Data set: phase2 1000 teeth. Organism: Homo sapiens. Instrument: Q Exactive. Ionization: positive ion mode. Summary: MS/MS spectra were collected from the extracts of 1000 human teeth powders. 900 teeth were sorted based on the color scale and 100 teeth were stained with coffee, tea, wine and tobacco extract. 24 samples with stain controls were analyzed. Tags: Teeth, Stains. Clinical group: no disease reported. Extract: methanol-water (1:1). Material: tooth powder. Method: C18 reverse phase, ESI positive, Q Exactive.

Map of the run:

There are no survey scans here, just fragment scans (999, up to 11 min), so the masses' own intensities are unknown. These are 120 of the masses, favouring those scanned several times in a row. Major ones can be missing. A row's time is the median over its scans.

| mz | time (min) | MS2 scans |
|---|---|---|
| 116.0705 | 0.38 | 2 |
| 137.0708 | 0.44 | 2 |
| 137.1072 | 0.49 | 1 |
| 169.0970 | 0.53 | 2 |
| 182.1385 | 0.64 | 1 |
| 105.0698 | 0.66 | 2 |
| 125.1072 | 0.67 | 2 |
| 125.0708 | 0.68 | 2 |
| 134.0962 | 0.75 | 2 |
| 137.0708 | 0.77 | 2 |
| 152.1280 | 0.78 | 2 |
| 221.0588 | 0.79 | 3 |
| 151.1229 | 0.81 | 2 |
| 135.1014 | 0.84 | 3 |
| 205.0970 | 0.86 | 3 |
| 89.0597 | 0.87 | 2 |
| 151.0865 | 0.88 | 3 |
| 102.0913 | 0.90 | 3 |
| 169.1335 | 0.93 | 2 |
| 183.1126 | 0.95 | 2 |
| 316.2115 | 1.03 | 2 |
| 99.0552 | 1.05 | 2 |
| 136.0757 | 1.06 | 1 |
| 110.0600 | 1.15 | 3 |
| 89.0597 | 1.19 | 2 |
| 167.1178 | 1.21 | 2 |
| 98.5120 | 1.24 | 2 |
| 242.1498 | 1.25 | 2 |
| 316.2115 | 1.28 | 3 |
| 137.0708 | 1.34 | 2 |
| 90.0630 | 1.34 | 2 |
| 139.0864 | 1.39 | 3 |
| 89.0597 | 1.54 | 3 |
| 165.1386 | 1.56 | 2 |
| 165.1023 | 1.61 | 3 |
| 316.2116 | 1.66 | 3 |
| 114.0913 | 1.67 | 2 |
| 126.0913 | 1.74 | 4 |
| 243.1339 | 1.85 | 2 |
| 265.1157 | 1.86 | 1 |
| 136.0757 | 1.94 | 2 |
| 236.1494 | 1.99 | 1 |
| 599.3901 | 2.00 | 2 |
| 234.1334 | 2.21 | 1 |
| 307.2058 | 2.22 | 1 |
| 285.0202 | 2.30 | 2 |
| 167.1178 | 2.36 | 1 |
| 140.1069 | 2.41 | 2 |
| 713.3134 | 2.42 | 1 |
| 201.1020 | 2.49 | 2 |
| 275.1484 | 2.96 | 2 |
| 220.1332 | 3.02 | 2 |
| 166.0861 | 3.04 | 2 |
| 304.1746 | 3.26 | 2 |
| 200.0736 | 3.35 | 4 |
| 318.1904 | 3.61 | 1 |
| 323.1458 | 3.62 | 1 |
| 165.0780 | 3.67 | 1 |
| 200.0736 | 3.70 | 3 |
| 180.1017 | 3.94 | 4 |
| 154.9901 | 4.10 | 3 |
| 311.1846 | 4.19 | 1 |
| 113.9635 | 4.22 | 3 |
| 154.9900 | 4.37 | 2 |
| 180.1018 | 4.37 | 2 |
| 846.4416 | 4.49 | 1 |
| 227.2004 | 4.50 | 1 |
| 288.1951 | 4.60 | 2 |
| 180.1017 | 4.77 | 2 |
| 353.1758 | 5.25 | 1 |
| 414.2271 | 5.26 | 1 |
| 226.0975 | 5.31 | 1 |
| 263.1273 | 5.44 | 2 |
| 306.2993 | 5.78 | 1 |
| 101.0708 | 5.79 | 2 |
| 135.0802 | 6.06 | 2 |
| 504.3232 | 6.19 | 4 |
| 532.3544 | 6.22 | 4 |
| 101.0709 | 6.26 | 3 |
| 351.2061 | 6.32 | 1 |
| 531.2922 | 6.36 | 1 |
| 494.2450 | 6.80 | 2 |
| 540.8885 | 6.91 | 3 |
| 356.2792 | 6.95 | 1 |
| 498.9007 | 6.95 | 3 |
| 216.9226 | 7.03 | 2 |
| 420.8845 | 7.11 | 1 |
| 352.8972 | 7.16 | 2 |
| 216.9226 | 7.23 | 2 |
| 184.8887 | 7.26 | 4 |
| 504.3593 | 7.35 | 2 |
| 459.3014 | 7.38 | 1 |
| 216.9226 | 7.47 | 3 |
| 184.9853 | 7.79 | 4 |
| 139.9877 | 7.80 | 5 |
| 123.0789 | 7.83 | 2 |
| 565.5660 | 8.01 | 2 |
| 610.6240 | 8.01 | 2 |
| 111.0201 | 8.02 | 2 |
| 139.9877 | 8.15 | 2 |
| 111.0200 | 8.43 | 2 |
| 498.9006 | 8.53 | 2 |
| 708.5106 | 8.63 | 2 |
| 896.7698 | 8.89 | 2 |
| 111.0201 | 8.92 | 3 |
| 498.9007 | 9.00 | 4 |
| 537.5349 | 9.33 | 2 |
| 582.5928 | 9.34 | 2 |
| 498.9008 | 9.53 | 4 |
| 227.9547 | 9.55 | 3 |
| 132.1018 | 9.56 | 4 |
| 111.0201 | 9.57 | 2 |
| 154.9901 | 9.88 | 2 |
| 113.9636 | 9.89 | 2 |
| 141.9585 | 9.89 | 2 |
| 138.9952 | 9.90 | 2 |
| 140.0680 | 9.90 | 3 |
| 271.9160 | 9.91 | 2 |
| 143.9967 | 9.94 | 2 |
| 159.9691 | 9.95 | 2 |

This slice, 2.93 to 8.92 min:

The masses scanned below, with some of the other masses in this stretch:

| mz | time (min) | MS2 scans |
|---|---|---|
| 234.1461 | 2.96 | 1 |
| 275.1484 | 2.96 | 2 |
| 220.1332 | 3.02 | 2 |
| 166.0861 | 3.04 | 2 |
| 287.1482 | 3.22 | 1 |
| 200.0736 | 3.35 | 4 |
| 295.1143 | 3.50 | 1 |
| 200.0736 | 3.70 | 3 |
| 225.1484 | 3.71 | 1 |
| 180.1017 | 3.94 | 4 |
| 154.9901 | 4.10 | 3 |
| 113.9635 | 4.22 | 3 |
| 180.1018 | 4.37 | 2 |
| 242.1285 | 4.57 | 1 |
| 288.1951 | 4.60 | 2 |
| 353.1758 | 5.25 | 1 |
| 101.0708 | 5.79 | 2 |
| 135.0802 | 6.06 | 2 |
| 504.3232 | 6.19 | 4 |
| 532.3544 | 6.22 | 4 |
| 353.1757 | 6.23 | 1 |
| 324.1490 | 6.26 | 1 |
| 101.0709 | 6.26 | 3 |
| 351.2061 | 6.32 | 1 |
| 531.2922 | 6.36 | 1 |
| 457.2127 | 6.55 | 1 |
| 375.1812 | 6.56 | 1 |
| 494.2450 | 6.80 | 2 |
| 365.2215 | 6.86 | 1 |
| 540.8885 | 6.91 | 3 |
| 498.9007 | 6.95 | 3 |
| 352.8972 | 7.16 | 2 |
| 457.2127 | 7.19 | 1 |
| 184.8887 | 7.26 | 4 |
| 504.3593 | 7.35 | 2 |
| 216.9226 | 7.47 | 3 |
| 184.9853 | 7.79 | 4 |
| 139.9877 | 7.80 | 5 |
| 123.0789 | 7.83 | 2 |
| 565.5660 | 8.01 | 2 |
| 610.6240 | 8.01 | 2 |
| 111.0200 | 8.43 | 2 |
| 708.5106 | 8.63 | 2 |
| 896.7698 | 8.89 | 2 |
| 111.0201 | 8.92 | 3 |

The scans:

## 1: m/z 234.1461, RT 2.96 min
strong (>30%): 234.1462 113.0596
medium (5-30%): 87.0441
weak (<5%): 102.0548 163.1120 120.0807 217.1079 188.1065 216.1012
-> The ion is C12H21NNaO2+. Another ion of the same compound would help confirm this. Estimated probability 0.98.
Peak assignments: 87.0441: C4H7O2+; 102.0548: C4H8NO2+; 113.0596: C6H9O2+; 163.1120: C11H15O+; 234.1462: C12H21NNaO2+ precursor

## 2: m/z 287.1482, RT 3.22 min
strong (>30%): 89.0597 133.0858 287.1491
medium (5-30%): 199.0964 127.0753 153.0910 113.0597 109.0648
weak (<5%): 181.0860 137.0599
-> Precursor ion composition C14H23O6+; no structure assigned.
Peak assignments: 89.0597: C4H9O2+; 109.0648: C7H9O+; 113.0597: C6H9O2+; 127.0753: C7H11O2+; 133.0858: C6H13O3+; 153.0910: C9H13O2+; 181.0860: C10H13O3+; 199.0964: C10H15O4+; 287.1491: C14H23O6+ precursor

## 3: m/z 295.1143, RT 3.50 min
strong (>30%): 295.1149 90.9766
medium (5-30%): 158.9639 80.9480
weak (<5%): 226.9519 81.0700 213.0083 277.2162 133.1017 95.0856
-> Tentative composition C13H20NaO6+. Another ion of the same compound would help confirm this.

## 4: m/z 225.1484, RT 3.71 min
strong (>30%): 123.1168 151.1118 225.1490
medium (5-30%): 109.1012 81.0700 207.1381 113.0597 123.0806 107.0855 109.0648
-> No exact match. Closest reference: Geranic acid, CC(C)=CCCC(C)=CC(=O)O ([M+H]+ 169.1223), shifted by +56.0262 (+C3H4O). 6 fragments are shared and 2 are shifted. Formula C13H20O3, [M+H]+. Treat the relationship as a lead only.
Peak assignments: 81.0700: C6H9+; 107.0855: C8H11+; 109.0648: C7H9O+; 109.1012: C8H13+; 123.1168: C9H15+; 151.1118: C10H15O+; 207.1381: C13H19O2+; 225.1490: C13H21O3+ precursor

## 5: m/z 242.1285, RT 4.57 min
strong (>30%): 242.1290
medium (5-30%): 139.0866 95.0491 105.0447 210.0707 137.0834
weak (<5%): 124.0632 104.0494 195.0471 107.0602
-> C14H16N3O+; most likely C14H15N3O as [M+H]+. No structure assigned. Estimated probability 0.97. Likely class: Benzene and substituted derivatives.
Peak assignments: 95.0491: C6H7O+; 104.0494: C7H6N+; 105.0447: C6H5N2+; 107.0602: C6H7N2+; 124.0632: C6H8N2O+•; 137.0834: C8H11NO+•; 139.0866: C7H11N2O+; 242.1290: C14H16N3O+ precursor
Ranked candidates for C14H15N3O [M+H]+: 46% 2-methoxy-5-methyl-4-phenyldiazenylaniline, COc1cc(N=Nc2ccccc2)c(C)cc1N; 9% 5-methoxy-2-methyl-4-phenyldiazenylaniline, COc1cc(N)c(C)cc1N=Nc1ccccc1; 4% 5-methoxy-2-methyl-3-phenyldiazenylaniline, COc1cc(N)c(C)c(N=Nc2ccccc2)c1; 41% something else

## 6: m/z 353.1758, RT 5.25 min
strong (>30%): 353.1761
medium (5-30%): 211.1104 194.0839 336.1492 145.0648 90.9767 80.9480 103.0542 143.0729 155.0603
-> Tentative composition C23H21N4+. Estimated probability 0.80.
Peak assignments: 103.0542: C8H7+; 143.0729: C10H9N+•; 155.0603: C10H7N2+; 194.0839: C13H10N2+•; 211.1104: C13H13N3+•; 336.1492: C23H18N3+; 353.1761: C23H21N4+ precursor
Ranked candidates for C23H20N4 [M+H]+: 14% 2,2-dipyridin-3-yl-1-(2-pyridin-3-ylphenyl)ethanamine, NC(c1ccccc1-c1cccnc1)C(c1cccnc1)c1cccnc1; 11% N=C(N)N(c1ccc(N)c2ccccc12)c1ccc2c3c(cccc13)CC2; 9% N=C(N)N(c1ccc2cccc3c2c1CC3)c1ccc(N)c2ccccc12; 66% something else

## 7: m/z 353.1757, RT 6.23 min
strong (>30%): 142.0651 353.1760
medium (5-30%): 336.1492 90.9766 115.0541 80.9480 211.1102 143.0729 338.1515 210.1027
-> C23H21N4+; most likely C23H20N4 as [M+H]+. No structure assigned. Estimated probability 0.82.
Peak assignments: 115.0541: C9H7+; 142.0651: C10H8N+; 143.0729: C10H9N+•; 210.1027: C13H12N3+; 211.1102: C13H13N3+•; 336.1492: C23H18N3+; 353.1760: C23H21N4+ precursor
Ranked candidates for C23H20N4 [M+H]+: 7% NC(=NCc1ccc2ncccc2c1)Nc1ccc2cccc3c2c1CC3; 6% N#CC1(Nc2nc3c(c(-c4ccccc4)n2)CCC3)CC1c1ccccc1; 3% NC(=NCc1ccc2ncccc2c1)Nc1ccc2c3c(cccc13)CC2; 84% something else

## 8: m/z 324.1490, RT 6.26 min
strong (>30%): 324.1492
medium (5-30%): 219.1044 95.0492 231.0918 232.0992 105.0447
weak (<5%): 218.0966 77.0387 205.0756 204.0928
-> Tentatively N-phenyl-4-phenyldiazenylnaphthalen-1-amine, c1ccc(N=Nc2ccc(Nc3ccccc3)c3ccccc23)cc1 (C22H17N3, [M+H]+). Estimated probability 0.58.
Peak assignments: 77.0387: C6H5+; 105.0447: C6H5N2+; 218.0966: C16H12N+; 219.1044: C16H13N+•; 231.0918: C16H11N2+; 232.0992: C16H12N2+•; 324.1492: C22H18N3+ precursor
Ranked candidates for C22H17N3 [M+H]+: 58% N-phenyl-4-phenyldiazenylnaphthalen-1-amine, c1ccc(N=Nc2ccc(Nc3ccccc3)c3ccccc23)cc1; 18% (2,5-diphenyl-1H-pyrrol-3-yl)-phenyldiazene, c1ccc(N=Nc2cc(-c3ccccc3)[nH]c2-c2ccccc2)cc1; 24% something else

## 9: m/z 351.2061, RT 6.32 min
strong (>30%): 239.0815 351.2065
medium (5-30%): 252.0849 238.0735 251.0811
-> C22H27N2O2+; most likely C22H26N2O2 as [M+H]+. No structure assigned. Estimated probability 0.96.
Peak assignments: 238.0735: C14H10N2O2+•; 239.0815: C14H11N2O2+; 251.0811: C15H11N2O2+; 351.2065: C22H27N2O2+ precursor
Ranked candidates for C22H26N2O2 [M+H]+: 13% 1-amino-4-(octylamino)anthracene-9,10-dione, CCCCCCCCNc1ccc(N)c2c1C(=O)c1ccccc1C2=O; 3% CCCCC(CC)CNc1ccc(N)c2c1C(=O)c1ccccc1C2=O (in silico); 84% something else

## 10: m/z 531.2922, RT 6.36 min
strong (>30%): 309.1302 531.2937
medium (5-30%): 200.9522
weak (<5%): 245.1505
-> The ion is C28H44NaO8+. Estimated probability 0.93.
Peak assignments: 309.1302: C14H22NaO6+; 531.2937: C28H44NaO8+ precursor

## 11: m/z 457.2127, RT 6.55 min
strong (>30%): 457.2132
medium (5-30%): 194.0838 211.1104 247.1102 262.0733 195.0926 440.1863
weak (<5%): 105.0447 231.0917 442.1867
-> C29H24N6, [M+H]+: Sudan Black B or an isomer (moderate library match). c12cccc3c1c(ccc2N=Nc1ccc(N=Nc2ccccc2)c2ccccc12)NC(C)(C)N3.
Peak assignments: 105.0447: C6H5N2+; 194.0838: C13H10N2+•; 195.0926: C13H11N2+; 211.1104: C13H13N3+•; 231.0917: C16H11N2+; 247.1102: C16H13N3+•; 440.1863: C29H22N5+; 457.2132: C29H25N6+ precursor

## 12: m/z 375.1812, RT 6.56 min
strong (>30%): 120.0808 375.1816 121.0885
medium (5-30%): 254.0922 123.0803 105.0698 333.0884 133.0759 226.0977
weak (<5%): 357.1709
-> C22H23N4O2+; most likely C22H22N4O2 as [M+H]+. No structure assigned. Estimated probability 0.94.
Peak assignments: 105.0698: C8H9+; 120.0808: C8H10N+; 121.0885: C8H11N+•; 123.0803: C8H11O+; 133.0759: C8H9N2+; 226.0977: C13H12N3O+; 254.0922: C14H12N3O2+; 357.1709: C22H21N4O+; 375.1816: C22H23N4O2+ precursor
Ranked candidates for C22H22N4O2 [M+H]+: 10% 4,6-bis[(2,4-dimethylphenyl)diazenyl]benzene-1,3-diol, Cc1ccc(N=Nc2cc(N=Nc3ccc(C)cc3C)c(O)cc2O)c(C)c1; 10% Cc1ccc(NN=c2ccc(=O)c(=NNc3ccc(C)cc3C)c2=O)c(C)c1; 80% something else

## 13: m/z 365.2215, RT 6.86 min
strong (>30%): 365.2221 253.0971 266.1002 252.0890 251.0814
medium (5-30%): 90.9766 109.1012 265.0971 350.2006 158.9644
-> C23H29N2O2+; most likely C23H28N2O2 as [M+H]+. No structure assigned. Estimated probability 0.95.
Peak assignments: 109.1012: C8H13+; 251.0814: C15H11N2O2+; 252.0890: C15H12N2O2+•; 253.0971: C15H13N2O2+; 265.0971: C16H13N2O2+; 365.2221: C23H29N2O2+ precursor
Ranked candidates for C23H28N2O2 [M+H]+: 47% 1-(methylamino)-4-(octylamino)anthracene-9,10-dione, CCCCCCCCNc1ccc(NC)c2c1C(=O)c1ccccc1C2=O; 18% 1-(2-ethylhexylamino)-4-(methylamino)anthracene-9,10-dione, CCCCC(CC)CNc1ccc(NC)c2c1C(=O)c1ccccc1C2=O; 35% something else

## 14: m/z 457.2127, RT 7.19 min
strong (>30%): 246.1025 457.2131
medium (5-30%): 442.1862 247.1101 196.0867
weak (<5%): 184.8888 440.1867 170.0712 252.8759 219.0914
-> Tentatively Sudan Black B, CC1(C)Nc2cccc3c(N=Nc4ccc(N=Nc5ccccc5)c5ccccc45)ccc(c23)N1 (C29H24N6, [M+H]+). Estimated probability 0.67.
Peak assignments: 196.0867: C12H10N3+; 246.1025: C16H12N3+; 247.1101: C16H13N3+•; 440.1867: C29H22N5+; 457.2131: C29H25N6+ precursor
Ranked candidates for C29H24N6 [M+H]+: 67% Sudan Black B, CC1(C)Nc2cccc3c(N=Nc4ccc(N=Nc5ccccc5)c5ccccc45)ccc(c23)N1; 8% CC1(C)Nc2cccc3ccc(N=Nc4ccc(N=Nc5ccccc5)c5ccccc45)c(c23)N1; 25% something else

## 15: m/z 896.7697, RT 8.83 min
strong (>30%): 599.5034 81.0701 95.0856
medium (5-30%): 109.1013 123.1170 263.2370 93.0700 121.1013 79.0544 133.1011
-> Lipid: TG 54:6 (C57H98O6, [M+NH4]+).
Peak assignments: 79.0544: C6H7+; 81.0701: C6H9+; 93.0700: C7H9+; 95.0856: C7H11+; 109.1013: C8H13+; 121.1013: C9H13+; 123.1170: C9H15+; 133.1011: C10H13+; 263.2370: C18H31O+; 599.5034: C39H67O4+

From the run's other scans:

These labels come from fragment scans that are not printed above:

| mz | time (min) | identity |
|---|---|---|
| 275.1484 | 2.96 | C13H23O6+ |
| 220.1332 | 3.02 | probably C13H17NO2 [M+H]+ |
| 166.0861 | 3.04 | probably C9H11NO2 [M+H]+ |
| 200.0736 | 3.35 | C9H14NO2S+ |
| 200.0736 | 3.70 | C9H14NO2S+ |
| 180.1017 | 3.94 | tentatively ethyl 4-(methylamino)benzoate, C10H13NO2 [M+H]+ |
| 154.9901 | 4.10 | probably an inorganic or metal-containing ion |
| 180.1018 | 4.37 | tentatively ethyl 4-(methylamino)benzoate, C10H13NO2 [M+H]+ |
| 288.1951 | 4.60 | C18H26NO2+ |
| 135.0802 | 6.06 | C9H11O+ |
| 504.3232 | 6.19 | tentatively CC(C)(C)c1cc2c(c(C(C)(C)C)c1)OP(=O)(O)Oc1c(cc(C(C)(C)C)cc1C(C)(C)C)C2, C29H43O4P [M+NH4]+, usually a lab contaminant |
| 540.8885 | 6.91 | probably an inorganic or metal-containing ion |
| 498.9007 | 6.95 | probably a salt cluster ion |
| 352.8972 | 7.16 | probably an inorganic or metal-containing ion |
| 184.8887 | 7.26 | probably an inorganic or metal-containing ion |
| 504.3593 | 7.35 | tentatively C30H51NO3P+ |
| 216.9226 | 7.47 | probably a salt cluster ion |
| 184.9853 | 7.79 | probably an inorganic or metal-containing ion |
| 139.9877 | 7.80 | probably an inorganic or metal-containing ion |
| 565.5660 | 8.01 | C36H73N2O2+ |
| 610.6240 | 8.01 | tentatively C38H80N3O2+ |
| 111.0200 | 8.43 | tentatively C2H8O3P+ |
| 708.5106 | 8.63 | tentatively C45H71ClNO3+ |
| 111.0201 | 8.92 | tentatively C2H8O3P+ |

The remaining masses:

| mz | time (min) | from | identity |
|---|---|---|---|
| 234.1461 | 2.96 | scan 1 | probably C12H21NNaO2+ |
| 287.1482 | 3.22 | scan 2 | C14H23O6+ |
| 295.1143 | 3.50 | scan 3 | tentatively C13H20NaO6+ |
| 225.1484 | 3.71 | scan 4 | probably C13H20O3 [M+H]+ |
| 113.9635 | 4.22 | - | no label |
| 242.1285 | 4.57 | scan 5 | probably C14H15N3O [M+H]+ |
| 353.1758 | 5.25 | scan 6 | tentatively C23H21N4+ |
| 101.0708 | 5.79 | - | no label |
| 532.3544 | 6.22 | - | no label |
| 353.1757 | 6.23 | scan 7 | probably C23H20N4 [M+H]+ |
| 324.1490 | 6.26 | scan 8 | tentatively N-phenyl-4-phenyldiazenylnaphthalen-1-amine, C22H17N3 [M+H]+, usually a lab contaminant |
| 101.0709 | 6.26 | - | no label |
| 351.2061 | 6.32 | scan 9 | probably C22H26N2O2 [M+H]+ |
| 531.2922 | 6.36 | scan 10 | C28H44NaO8+ |
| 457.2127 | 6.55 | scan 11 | tentatively Sudan Black B or an isomer, C29H24N6 [M+H]+, usually a lab contaminant |
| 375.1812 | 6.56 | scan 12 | probably C22H22N4O2 [M+H]+ |
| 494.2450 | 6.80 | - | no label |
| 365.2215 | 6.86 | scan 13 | probably C23H28N2O2 [M+H]+ |
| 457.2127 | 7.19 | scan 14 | tentatively Sudan Black B, C29H24N6 [M+H]+, usually a lab contaminant |
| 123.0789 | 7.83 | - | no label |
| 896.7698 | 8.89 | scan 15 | TG 54:6, C57H98O6 [M+NH4]+ |